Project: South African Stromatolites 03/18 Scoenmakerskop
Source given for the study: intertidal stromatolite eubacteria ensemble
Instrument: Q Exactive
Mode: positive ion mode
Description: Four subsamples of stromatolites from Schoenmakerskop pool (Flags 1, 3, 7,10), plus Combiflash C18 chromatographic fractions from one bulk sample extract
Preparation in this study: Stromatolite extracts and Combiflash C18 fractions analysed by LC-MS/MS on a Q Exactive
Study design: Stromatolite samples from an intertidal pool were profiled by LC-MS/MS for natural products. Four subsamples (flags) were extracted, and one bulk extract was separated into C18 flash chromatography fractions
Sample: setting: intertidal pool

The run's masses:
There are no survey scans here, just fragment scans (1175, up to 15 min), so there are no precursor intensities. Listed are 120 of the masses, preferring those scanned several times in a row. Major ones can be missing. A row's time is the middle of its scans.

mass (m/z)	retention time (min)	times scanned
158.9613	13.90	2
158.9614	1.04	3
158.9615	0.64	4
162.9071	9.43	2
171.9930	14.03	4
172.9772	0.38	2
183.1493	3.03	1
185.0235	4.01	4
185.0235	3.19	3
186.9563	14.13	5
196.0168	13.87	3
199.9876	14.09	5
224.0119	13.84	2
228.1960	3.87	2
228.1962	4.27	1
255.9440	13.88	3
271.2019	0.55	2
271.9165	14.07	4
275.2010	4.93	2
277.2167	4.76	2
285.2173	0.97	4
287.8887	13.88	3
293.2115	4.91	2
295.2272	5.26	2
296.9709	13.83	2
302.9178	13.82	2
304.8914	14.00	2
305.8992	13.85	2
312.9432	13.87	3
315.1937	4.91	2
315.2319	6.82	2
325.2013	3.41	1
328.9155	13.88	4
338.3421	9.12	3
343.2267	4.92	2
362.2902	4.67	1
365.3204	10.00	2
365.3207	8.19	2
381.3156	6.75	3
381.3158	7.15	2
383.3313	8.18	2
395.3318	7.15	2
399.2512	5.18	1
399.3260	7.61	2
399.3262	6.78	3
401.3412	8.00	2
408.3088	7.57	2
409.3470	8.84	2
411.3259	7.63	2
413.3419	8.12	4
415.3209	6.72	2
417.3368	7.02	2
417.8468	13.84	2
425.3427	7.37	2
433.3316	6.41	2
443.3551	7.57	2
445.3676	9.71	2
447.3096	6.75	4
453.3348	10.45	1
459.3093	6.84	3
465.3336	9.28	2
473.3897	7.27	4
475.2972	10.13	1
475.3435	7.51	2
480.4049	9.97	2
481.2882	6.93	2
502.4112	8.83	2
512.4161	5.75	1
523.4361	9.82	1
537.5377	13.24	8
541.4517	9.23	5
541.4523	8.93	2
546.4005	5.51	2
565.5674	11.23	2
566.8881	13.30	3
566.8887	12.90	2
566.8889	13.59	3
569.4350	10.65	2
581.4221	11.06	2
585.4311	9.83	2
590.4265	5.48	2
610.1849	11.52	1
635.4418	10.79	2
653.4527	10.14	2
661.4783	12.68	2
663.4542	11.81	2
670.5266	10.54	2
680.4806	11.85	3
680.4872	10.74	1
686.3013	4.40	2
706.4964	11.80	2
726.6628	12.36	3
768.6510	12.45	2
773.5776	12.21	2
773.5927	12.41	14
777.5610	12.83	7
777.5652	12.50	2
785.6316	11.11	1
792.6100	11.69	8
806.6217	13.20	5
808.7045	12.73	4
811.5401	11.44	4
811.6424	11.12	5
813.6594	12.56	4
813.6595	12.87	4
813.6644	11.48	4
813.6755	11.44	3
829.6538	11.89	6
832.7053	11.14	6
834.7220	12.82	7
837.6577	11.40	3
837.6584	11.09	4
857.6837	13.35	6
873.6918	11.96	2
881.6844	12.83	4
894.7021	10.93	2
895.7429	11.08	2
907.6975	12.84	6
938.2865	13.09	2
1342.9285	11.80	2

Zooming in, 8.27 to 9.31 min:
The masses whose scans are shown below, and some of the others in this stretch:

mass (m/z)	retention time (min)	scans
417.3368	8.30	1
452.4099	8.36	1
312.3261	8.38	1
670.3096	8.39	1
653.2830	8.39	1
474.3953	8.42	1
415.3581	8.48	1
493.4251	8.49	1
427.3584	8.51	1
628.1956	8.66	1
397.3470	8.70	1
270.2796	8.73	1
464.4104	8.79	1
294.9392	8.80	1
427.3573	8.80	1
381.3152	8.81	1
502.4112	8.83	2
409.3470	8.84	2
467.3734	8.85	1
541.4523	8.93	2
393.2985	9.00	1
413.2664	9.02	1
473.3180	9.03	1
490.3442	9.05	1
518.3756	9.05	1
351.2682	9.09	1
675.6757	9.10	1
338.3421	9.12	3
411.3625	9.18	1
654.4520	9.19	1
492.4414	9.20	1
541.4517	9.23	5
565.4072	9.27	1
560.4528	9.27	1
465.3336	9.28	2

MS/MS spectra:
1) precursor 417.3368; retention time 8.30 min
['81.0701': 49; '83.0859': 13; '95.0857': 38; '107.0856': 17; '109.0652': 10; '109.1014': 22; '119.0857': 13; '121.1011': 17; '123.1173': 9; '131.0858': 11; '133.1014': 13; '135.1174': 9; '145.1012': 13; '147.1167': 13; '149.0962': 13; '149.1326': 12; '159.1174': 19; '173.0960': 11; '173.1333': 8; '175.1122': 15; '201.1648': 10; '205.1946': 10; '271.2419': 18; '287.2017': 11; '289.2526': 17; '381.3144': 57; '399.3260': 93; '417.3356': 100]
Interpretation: C27H45O3+; most likely C27H44O3 as [M+H]+. No structure assigned. Class: Steroids and steroid derivatives.
Peaks: 417.3356 C27H45O3+ (precursor) | 399.3260 C27H43O2+ (H2O lost) | 381.3144 C27H41O+ (2 H2O lost) | 289.2526 C20H33O+ | 287.2017 C19H27O2+ | 271.2419 C20H31+ | 205.1946 C15H25+ | 201.1648 C15H21+ | 175.1122 C12H15O+ | 173.1333 C13H17+ | 173.0960 C12H13O+ | 159.1174 C12H15+ | 149.1326 C11H17+ | 149.0962 C10H13O+ | 147.1167 C11H15+ | 145.1012 C11H13+ | 135.1174 C10H15+ | 133.1014 C10H13+ | 131.0858 C10H11+ | 123.1173 C9H15+ | 121.1011 C9H13+ | 119.0857 C9H11+ | 109.1014 C8H13+ | 109.0652 C7H9O+ | 107.0856 C8H11+ | 95.0857 C7H11+ | 83.0859 C6H11+ | 81.0701 C6H9+
Ranked candidates for C27H44O3 [M+H]+: 3beta,26-dihydroxycholest-5-en-7-one, CC(CO)CCCC(C)C1CCC2C3C(=O)C=C4CC(O)CCC4(C)C3CCC12C, p=0.14 | 7-keto-25-hydroxycholesterol, CC(CCCC(C)(C)O)C1CCC2C3C(=O)C=C4CC(O)CCC4(C)C3CCC12C, p=0.04 | CC(CCC(C)(C)O)C1CCC2C3C(=O)C=C4CC(C)(O)CCC4(C)C3CCC12C, p=0.03 | not listed, p=0.79

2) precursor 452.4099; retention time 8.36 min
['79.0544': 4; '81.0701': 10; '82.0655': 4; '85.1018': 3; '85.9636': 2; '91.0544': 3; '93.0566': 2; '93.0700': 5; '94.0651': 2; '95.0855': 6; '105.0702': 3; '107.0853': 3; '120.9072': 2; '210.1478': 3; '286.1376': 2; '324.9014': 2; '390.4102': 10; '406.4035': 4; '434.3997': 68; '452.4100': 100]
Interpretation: Tentative composition C28H54NO3+.
Peaks: 452.4100 C28H54NO3+ (precursor) | 434.3997 C28H52NO2+ (H2O lost) | 406.4035 C27H52NO+ (CH2O2 lost) | 390.4102 C27H52N+ (CH2O3 lost) | 105.0702 C8H9+ | 95.0855 C7H11+ | 93.0700 C7H9+ | 91.0544 C7H7+ | 82.0655 C5H8N+ | 81.0701 C6H9+ | 79.0544 C6H7+

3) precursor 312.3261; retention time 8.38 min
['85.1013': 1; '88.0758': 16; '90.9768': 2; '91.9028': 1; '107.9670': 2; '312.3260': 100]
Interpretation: Tentative composition C20H42NO+.
Peaks: 312.3260 C20H42NO+ (precursor) | 88.0758 C4H10NO+
Ranked candidates for C20H41NO [M+H]+: 4-hexadecylmorpholine, CCCCCCCCCCCCCCCCN1CCOCC1, p=0.06 | N-hexadecylbutanamide, CCCCCCCCCCCCCCCCNC(=O)CCC, p=0.04 | not listed, p=0.90

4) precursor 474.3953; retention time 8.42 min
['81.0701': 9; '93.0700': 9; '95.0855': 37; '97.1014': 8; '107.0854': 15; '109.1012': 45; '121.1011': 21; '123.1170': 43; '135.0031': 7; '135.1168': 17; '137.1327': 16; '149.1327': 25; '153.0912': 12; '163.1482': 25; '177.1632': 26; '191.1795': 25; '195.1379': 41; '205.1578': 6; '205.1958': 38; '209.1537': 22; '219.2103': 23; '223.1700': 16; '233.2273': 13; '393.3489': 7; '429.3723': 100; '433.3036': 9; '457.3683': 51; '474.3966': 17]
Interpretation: Composition C30H52NO3+; not identified further.
Peaks: 474.3966 C30H52NO3+ (precursor) | 457.3683 C30H49O3+ (NH3 lost) | 429.3723 C29H49O2+ (CH3NO lost) | 233.2273 C17H29+ | 223.1700 C14H23O2+ | 219.2103 C16H27+ | 209.1537 C13H21O2+ | 205.1958 C15H25+ | 195.1379 C12H19O2+ | 191.1795 C14H23+ | 177.1632 C13H21+ | 163.1482 C12H19+ | 153.0912 C9H13O2+ | 149.1327 C11H17+ | 137.1327 C10H17+ | 135.1168 C10H15+ | 123.1170 C9H15+ | 121.1011 C9H13+ | 109.1012 C8H13+ | 107.0854 C8H11+ | 97.1014 C7H13+ | 95.0855 C7H11+ | 93.0700 C7H9+ | 81.0701 C6H9+

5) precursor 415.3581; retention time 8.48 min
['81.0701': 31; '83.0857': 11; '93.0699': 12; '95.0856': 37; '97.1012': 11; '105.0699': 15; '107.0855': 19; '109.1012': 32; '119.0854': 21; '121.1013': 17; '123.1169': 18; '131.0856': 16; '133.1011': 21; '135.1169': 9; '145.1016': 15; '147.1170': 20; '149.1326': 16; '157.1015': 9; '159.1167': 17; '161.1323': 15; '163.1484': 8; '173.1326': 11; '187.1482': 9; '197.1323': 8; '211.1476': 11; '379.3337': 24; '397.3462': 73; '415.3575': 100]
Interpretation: Composition C28H47O2+; not identified further. Class: Steroids and steroid derivatives.
Peaks: 415.3575 C28H47O2+ (precursor) | 397.3462 C28H45O+ (H2O lost) | 211.1476 C16H19+ | 197.1323 C15H17+ | 187.1482 C14H19+ | 173.1326 C13H17+ | 163.1484 C12H19+ | 161.1323 C12H17+ | 159.1167 C12H15+ | 157.1015 C12H13+ | 149.1326 C11H17+ | 147.1170 C11H15+ | 145.1016 C11H13+ | 135.1169 C10H15+ | 133.1011 C10H13+ | 131.0856 C10H11+ | 123.1169 C9H15+ | 121.1013 C9H13+ | 119.0854 C9H11+ | 109.1012 C8H13+ | 107.0855 C8H11+ | 105.0699 C8H9+ | 97.1012 C7H13+ | 95.0856 C7H11+ | 93.0699 C7H9+ | 83.0857 C6H11+ | 81.0701 C6H9+

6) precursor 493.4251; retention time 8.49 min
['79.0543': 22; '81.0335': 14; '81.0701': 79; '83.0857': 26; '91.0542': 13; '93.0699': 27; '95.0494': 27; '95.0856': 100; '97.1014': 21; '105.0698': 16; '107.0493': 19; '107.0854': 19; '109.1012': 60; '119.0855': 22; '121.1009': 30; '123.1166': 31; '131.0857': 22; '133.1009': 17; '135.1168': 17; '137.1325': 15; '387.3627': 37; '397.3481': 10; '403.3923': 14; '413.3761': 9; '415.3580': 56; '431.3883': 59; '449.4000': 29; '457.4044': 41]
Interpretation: Tentative composition C31H57O4+.
Peaks: 457.4044 C31H53O2+ (2 H2O lost) | 449.4000 C29H53O3+ (C2H4O lost) | 431.3883 C29H51O2+ (C2H6O2 lost) | 415.3580 C28H47O2+ | 397.3481 C28H45O+ | 387.3627 C27H47O+ | 137.1325 C10H17+ | 135.1168 C10H15+ | 133.1009 C10H13+ | 131.0857 C10H11+ | 123.1166 C9H15+ | 121.1009 C9H13+ | 119.0855 C9H11+ | 109.1012 C8H13+ | 107.0854 C8H11+ | 107.0493 C7H7O+ | 105.0698 C8H9+ | 97.1014 C7H13+ | 95.0856 C7H11+ | 95.0494 C6H7O+ | 93.0699 C7H9+ | 91.0542 C7H7+ | 83.0857 C6H11+ | 81.0701 C6H9+ | 81.0335 C5H5O+ | 79.0543 C6H7+

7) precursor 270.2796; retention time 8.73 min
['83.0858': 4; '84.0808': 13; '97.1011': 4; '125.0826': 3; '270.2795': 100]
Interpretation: C17H36NO+; most likely C17H35NO as [M+H]+. No structure assigned.
Peaks: 270.2795 C17H36NO+ (precursor) | 97.1011 C7H13+ | 84.0808 C5H10N+ | 83.0858 C6H11+

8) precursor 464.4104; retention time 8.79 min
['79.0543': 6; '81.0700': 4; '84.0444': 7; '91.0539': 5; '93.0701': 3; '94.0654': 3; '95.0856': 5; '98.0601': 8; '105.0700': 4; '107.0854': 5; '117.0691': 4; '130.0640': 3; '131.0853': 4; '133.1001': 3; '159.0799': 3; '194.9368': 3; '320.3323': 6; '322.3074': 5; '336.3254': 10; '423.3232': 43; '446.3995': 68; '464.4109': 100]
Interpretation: A weak lead: Cer 29:3;O2, C29H53NO3, [M+H]+.
Peaks: 464.4109 C29H54NO3+ (precursor) | 446.3995 C29H52NO2+ (H2O lost) | 336.3254 C22H42NO+ | 320.3323 C22H42N+ | 159.0799 C11H11O+ | 131.0853 C10H11+ | 117.0691 C9H9+ | 107.0854 C8H11+ | 105.0700 C8H9+ | 98.0601 C5H8NO+ | 95.0856 C7H11+ | 94.0654 C6H8N+ | 93.0701 C7H9+ | 91.0539 C7H7+ | 84.0444 C4H6NO+ | 81.0700 C6H9+ | 79.0543 C6H7+

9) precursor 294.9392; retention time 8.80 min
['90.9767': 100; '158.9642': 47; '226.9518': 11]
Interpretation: Reads as salt cluster ion.

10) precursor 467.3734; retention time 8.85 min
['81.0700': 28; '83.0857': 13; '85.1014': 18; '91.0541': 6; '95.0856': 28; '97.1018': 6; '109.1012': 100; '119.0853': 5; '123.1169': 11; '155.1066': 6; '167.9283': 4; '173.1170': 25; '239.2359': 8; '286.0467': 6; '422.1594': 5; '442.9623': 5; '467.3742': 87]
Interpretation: Tentative composition C28H51O5+.
Peaks: 467.3742 C28H51O5+ (precursor) | 173.1170 C9H17O3+ | 155.1066 C9H15O2+ | 123.1169 C9H15+ | 119.0853 C9H11+ | 109.1012 C8H13+ | 97.1018 C7H13+ | 95.0856 C7H11+ | 91.0541 C7H7+ | 85.1014 C6H13+ | 83.0857 C6H11+ | 81.0700 C6H9+

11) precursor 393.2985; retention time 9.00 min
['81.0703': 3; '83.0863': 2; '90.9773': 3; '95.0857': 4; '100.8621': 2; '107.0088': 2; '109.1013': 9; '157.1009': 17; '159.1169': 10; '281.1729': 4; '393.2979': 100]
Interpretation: Fragments with one fitting formula: 159.1169 C12H15+, 157.1009 C12H13+, 109.1013 C8H13+, 95.0857 C7H11+, 81.0703 C6H9+. Tentative formulas, best first: C22H42NaO4+ 0.11.

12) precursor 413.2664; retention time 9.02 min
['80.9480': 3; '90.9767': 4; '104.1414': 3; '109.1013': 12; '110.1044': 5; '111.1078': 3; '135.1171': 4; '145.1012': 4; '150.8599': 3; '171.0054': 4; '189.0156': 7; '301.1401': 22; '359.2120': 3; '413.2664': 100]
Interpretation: Composition C24H38NaO4+; not identified further.

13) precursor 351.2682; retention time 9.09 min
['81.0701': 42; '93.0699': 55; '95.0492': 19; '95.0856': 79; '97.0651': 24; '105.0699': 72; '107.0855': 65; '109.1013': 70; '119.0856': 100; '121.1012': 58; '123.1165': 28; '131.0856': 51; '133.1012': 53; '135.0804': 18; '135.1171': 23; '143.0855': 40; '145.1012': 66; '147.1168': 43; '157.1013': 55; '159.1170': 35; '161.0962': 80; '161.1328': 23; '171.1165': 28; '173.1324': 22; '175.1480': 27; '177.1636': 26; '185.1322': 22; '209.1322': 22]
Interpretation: Composition C25H35O+; not identified further. Class: Prenol lipids.
Peaks: 209.1322 C16H17+ | 185.1322 C14H17+ | 177.1636 C13H21+ | 175.1480 C13H19+ | 173.1324 C13H17+ | 171.1165 C13H15+ | 161.1328 C12H17+ | 161.0962 C11H13O+ | 159.1170 C12H15+ | 157.1013 C12H13+ | 147.1168 C11H15+ | 145.1012 C11H13+ | 143.0855 C11H11+ | 135.1171 C10H15+ | 135.0804 C9H11O+ | 133.1012 C10H13+ | 131.0856 C10H11+ | 123.1165 C9H15+ | 121.1012 C9H13+ | 119.0856 C9H11+ | 109.1013 C8H13+ | 107.0855 C8H11+ | 105.0699 C8H9+ | 97.0651 C6H9O+ | 95.0856 C7H11+ | 95.0492 C6H7O+ | 93.0699 C7H9+ | 81.0701 C6H9+

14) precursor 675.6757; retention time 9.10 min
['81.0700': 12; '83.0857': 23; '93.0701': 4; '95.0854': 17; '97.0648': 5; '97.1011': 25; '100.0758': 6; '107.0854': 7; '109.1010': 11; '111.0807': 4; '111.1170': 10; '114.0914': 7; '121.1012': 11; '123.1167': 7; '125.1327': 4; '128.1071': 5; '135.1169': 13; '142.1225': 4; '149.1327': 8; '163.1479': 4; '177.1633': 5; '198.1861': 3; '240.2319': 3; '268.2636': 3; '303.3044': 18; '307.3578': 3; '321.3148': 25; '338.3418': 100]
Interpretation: Composition C44H87N2O2+; not identified further.
Peaks: 338.3418 C22H44NO+ | 321.3148 C22H41O+ | 303.3044 C22H39+ | 177.1633 C13H21+ | 163.1479 C12H19+ | 149.1327 C11H17+ | 142.1225 C8H16NO+ | 135.1169 C10H15+ | 128.1071 C7H14NO+ | 123.1167 C9H15+ | 121.1012 C9H13+ | 114.0914 C6H12NO+ | 111.1170 C8H15+ | 109.1010 C8H13+ | 107.0854 C8H11+ | 100.0758 C5H10NO+ | 97.1011 C7H13+ | 97.0648 C6H9O+ | 95.0854 C7H11+ | 93.0701 C7H9+ | 83.0857 C6H11+ | 81.0700 C6H9+

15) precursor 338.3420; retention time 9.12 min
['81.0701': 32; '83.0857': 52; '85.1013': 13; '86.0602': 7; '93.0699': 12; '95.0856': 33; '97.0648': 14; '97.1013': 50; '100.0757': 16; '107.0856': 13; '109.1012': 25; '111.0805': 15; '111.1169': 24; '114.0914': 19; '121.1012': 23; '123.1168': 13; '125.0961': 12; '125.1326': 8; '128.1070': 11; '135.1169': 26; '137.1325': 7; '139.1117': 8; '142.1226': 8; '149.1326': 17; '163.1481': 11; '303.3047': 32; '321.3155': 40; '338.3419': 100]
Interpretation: Composition C22H44NO+; not identified further. Possibly formed in the source.
Peaks: 338.3419 C22H44NO+ (precursor) | 321.3155 C22H41O+ (NH3 lost) | 303.3047 C22H39+ (H2O + NH3 lost) | 163.1481 C12H19+ | 149.1326 C11H17+ | 142.1226 C8H16NO+ | 139.1117 C9H15O+ | 137.1325 C10H17+ | 135.1169 C10H15+ | 128.1070 C7H14NO+ | 125.1326 C9H17+ | 125.0961 C8H13O+ | 123.1168 C9H15+ | 121.1012 C9H13+ | 114.0914 C6H12NO+ | 111.1169 C8H15+ | 111.0805 C7H11O+ | 109.1012 C8H13+ | 107.0856 C8H11+ | 100.0757 C5H10NO+ | 97.1013 C7H13+ | 97.0648 C6H9O+ | 95.0856 C7H11+ | 93.0699 C7H9+ | 86.0602 C4H8NO+ | 85.1013 C6H13+ | 83.0857 C6H11+ | 81.0701 C6H9+

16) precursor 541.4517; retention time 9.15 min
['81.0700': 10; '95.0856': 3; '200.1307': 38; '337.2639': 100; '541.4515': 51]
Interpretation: Tentatively Sandacrabin A, CC(C)=CCCC(C)=CCCC(C)=CCn1c(C=C(C)CCC=C(C)CCC=C(C)C)nc2cc(C)c(C)cc21 (C38H56N2, [M+H]+).
Peaks: 541.4515 C38H57N2+ (precursor) | 337.2639 C23H33N2+ | 200.1307 C13H16N2+• | 81.0700 C6H9+
Ranked candidates for C38H56N2 [M+H]+: Sandacrabin A, CC(C)=CCCC(C)=CCCC(C)=CCn1c(C=C(C)CCC=C(C)CCC=C(C)C)nc2cc(C)c(C)cc21, p=0.67 | not listed, p=0.33

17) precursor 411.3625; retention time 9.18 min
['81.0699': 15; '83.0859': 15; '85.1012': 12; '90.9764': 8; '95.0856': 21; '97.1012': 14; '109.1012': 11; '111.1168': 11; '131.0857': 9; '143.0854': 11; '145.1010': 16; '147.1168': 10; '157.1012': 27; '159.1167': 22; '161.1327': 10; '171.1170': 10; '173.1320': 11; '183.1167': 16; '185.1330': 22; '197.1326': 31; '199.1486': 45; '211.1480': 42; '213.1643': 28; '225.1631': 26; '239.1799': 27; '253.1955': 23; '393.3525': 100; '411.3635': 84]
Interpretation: Composition C29H47O+; not identified further. Class: Steroids and steroid derivatives.
Peaks: 411.3635 C29H47O+ (precursor) | 393.3525 C29H45+ (H2O lost) | 253.1955 C19H25+ | 239.1799 C18H23+ | 225.1631 C17H21+ | 213.1643 C16H21+ | 211.1480 C16H19+ | 199.1486 C15H19+ | 197.1326 C15H17+ | 185.1330 C14H17+ | 183.1167 C14H15+ | 173.1320 C13H17+ | 171.1170 C13H15+ | 161.1327 C12H17+ | 159.1167 C12H15+ | 157.1012 C12H13+ | 147.1168 C11H15+ | 145.1010 C11H13+ | 143.0854 C11H11+ | 131.0857 C10H11+ | 111.1168 C8H15+ | 109.1012 C8H13+ | 97.1012 C7H13+ | 95.0856 C7H11+ | 85.1012 C6H13+ | 83.0859 C6H11+ | 81.0699 C6H9+

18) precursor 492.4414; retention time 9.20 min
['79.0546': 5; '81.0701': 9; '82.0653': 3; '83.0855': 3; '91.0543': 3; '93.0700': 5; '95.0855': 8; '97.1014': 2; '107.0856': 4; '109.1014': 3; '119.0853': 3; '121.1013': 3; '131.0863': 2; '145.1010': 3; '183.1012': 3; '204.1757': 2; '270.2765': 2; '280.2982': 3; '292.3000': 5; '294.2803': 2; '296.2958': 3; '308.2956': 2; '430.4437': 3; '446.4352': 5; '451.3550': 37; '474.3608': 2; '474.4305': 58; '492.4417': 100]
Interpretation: Composition C31H58NO3+; not identified further.
Peaks: 492.4417 C31H58NO3+ (precursor) | 474.4305 C31H56NO2+ (H2O lost) | 446.4352 C30H56NO+ (CH2O2 lost) | 296.2958 C19H38NO+ | 294.2803 C19H36NO+ | 292.3000 C20H38N+ | 183.1012 C10H15O3+ | 145.1010 C11H13+ | 121.1013 C9H13+ | 119.0853 C9H11+ | 109.1014 C8H13+ | 107.0856 C8H11+ | 95.0855 C7H11+ | 93.0700 C7H9+ | 91.0543 C7H7+ | 83.0855 C6H11+ | 82.0653 C5H8N+ | 81.0701 C6H9+ | 79.0546 C6H7+

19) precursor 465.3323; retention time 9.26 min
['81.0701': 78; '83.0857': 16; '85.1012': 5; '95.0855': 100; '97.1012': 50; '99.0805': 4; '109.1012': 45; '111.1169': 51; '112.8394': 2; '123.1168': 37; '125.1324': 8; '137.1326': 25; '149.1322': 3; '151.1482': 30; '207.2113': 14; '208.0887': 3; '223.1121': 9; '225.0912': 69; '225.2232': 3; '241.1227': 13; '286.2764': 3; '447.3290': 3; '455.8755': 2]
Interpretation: Fragments with one fitting formula: 151.1482 C11H19+, 137.1326 C10H17+, 125.1324 C9H17+, 123.1168 C9H15+, 111.1169 C8H15+, 109.1012 C8H13+, 97.1012 C7H13+, 95.0855 C7H11+, 83.0857 C6H11+, 81.0701 C6H9+.

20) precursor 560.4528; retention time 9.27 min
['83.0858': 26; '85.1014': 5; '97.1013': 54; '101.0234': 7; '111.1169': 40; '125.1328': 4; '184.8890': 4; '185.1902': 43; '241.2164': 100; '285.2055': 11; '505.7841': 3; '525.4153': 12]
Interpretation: Tentative composition C31H62NO7+.
Peaks: 525.4153 C31H57O6+ (H2O + NH3 lost) | 285.2055 C16H29O4+ | 241.2164 C15H29O2+ | 185.1902 C12H25O+ | 125.1328 C9H17+ | 111.1169 C8H15+ | 101.0234 C4H5O3+ | 97.1013 C7H13+ | 85.1014 C6H13+ | 83.0858 C6H11+

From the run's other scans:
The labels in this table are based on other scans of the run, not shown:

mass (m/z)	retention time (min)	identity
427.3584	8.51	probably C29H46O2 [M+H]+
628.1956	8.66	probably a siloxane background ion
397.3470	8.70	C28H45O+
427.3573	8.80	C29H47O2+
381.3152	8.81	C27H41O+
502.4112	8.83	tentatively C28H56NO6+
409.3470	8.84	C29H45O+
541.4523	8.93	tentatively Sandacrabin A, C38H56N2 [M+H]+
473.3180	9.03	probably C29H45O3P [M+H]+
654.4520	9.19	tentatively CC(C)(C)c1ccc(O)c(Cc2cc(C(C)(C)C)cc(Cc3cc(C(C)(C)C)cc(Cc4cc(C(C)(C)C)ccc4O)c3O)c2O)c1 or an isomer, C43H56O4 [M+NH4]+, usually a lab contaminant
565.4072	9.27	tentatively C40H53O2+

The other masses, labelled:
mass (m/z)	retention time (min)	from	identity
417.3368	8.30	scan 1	probably C27H44O3 [M+H]+
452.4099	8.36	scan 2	tentatively C28H54NO3+
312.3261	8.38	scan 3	tentatively C20H42NO+
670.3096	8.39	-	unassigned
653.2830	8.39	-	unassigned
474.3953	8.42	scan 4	C30H52NO3+
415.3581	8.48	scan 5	C28H47O2+
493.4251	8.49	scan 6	tentatively C31H57O4+
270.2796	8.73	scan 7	probably C17H35NO [M+H]+
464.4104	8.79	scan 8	tentatively Cer 29:3;O2, C29H53NO3 [M+H]+
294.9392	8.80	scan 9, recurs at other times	probably a salt cluster ion (perhaps background, or a peak's tail)
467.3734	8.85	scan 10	tentatively C28H51O5+
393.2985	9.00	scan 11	unassigned
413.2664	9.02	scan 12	probably C24H38NaO4+
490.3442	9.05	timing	probably [M+NH4]+ of the molecule that gives 473.3180 (C29H45O3P)
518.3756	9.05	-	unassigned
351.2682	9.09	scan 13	C25H35O+
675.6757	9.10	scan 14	C44H87N2O2+
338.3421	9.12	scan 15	C22H44NO+
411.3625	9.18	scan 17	C29H47O+
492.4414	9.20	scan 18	C31H58NO3+
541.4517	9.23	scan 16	tentatively Sandacrabin A, C38H56N2 [M+H]+
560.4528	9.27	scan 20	tentatively C31H62NO7+
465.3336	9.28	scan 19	unassigned

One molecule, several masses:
- At 9.03 min, 2 masses probably come from one molecule, C29H45O3P: 473.3180 [M+H]+ and 490.3442 [M+NH4]+.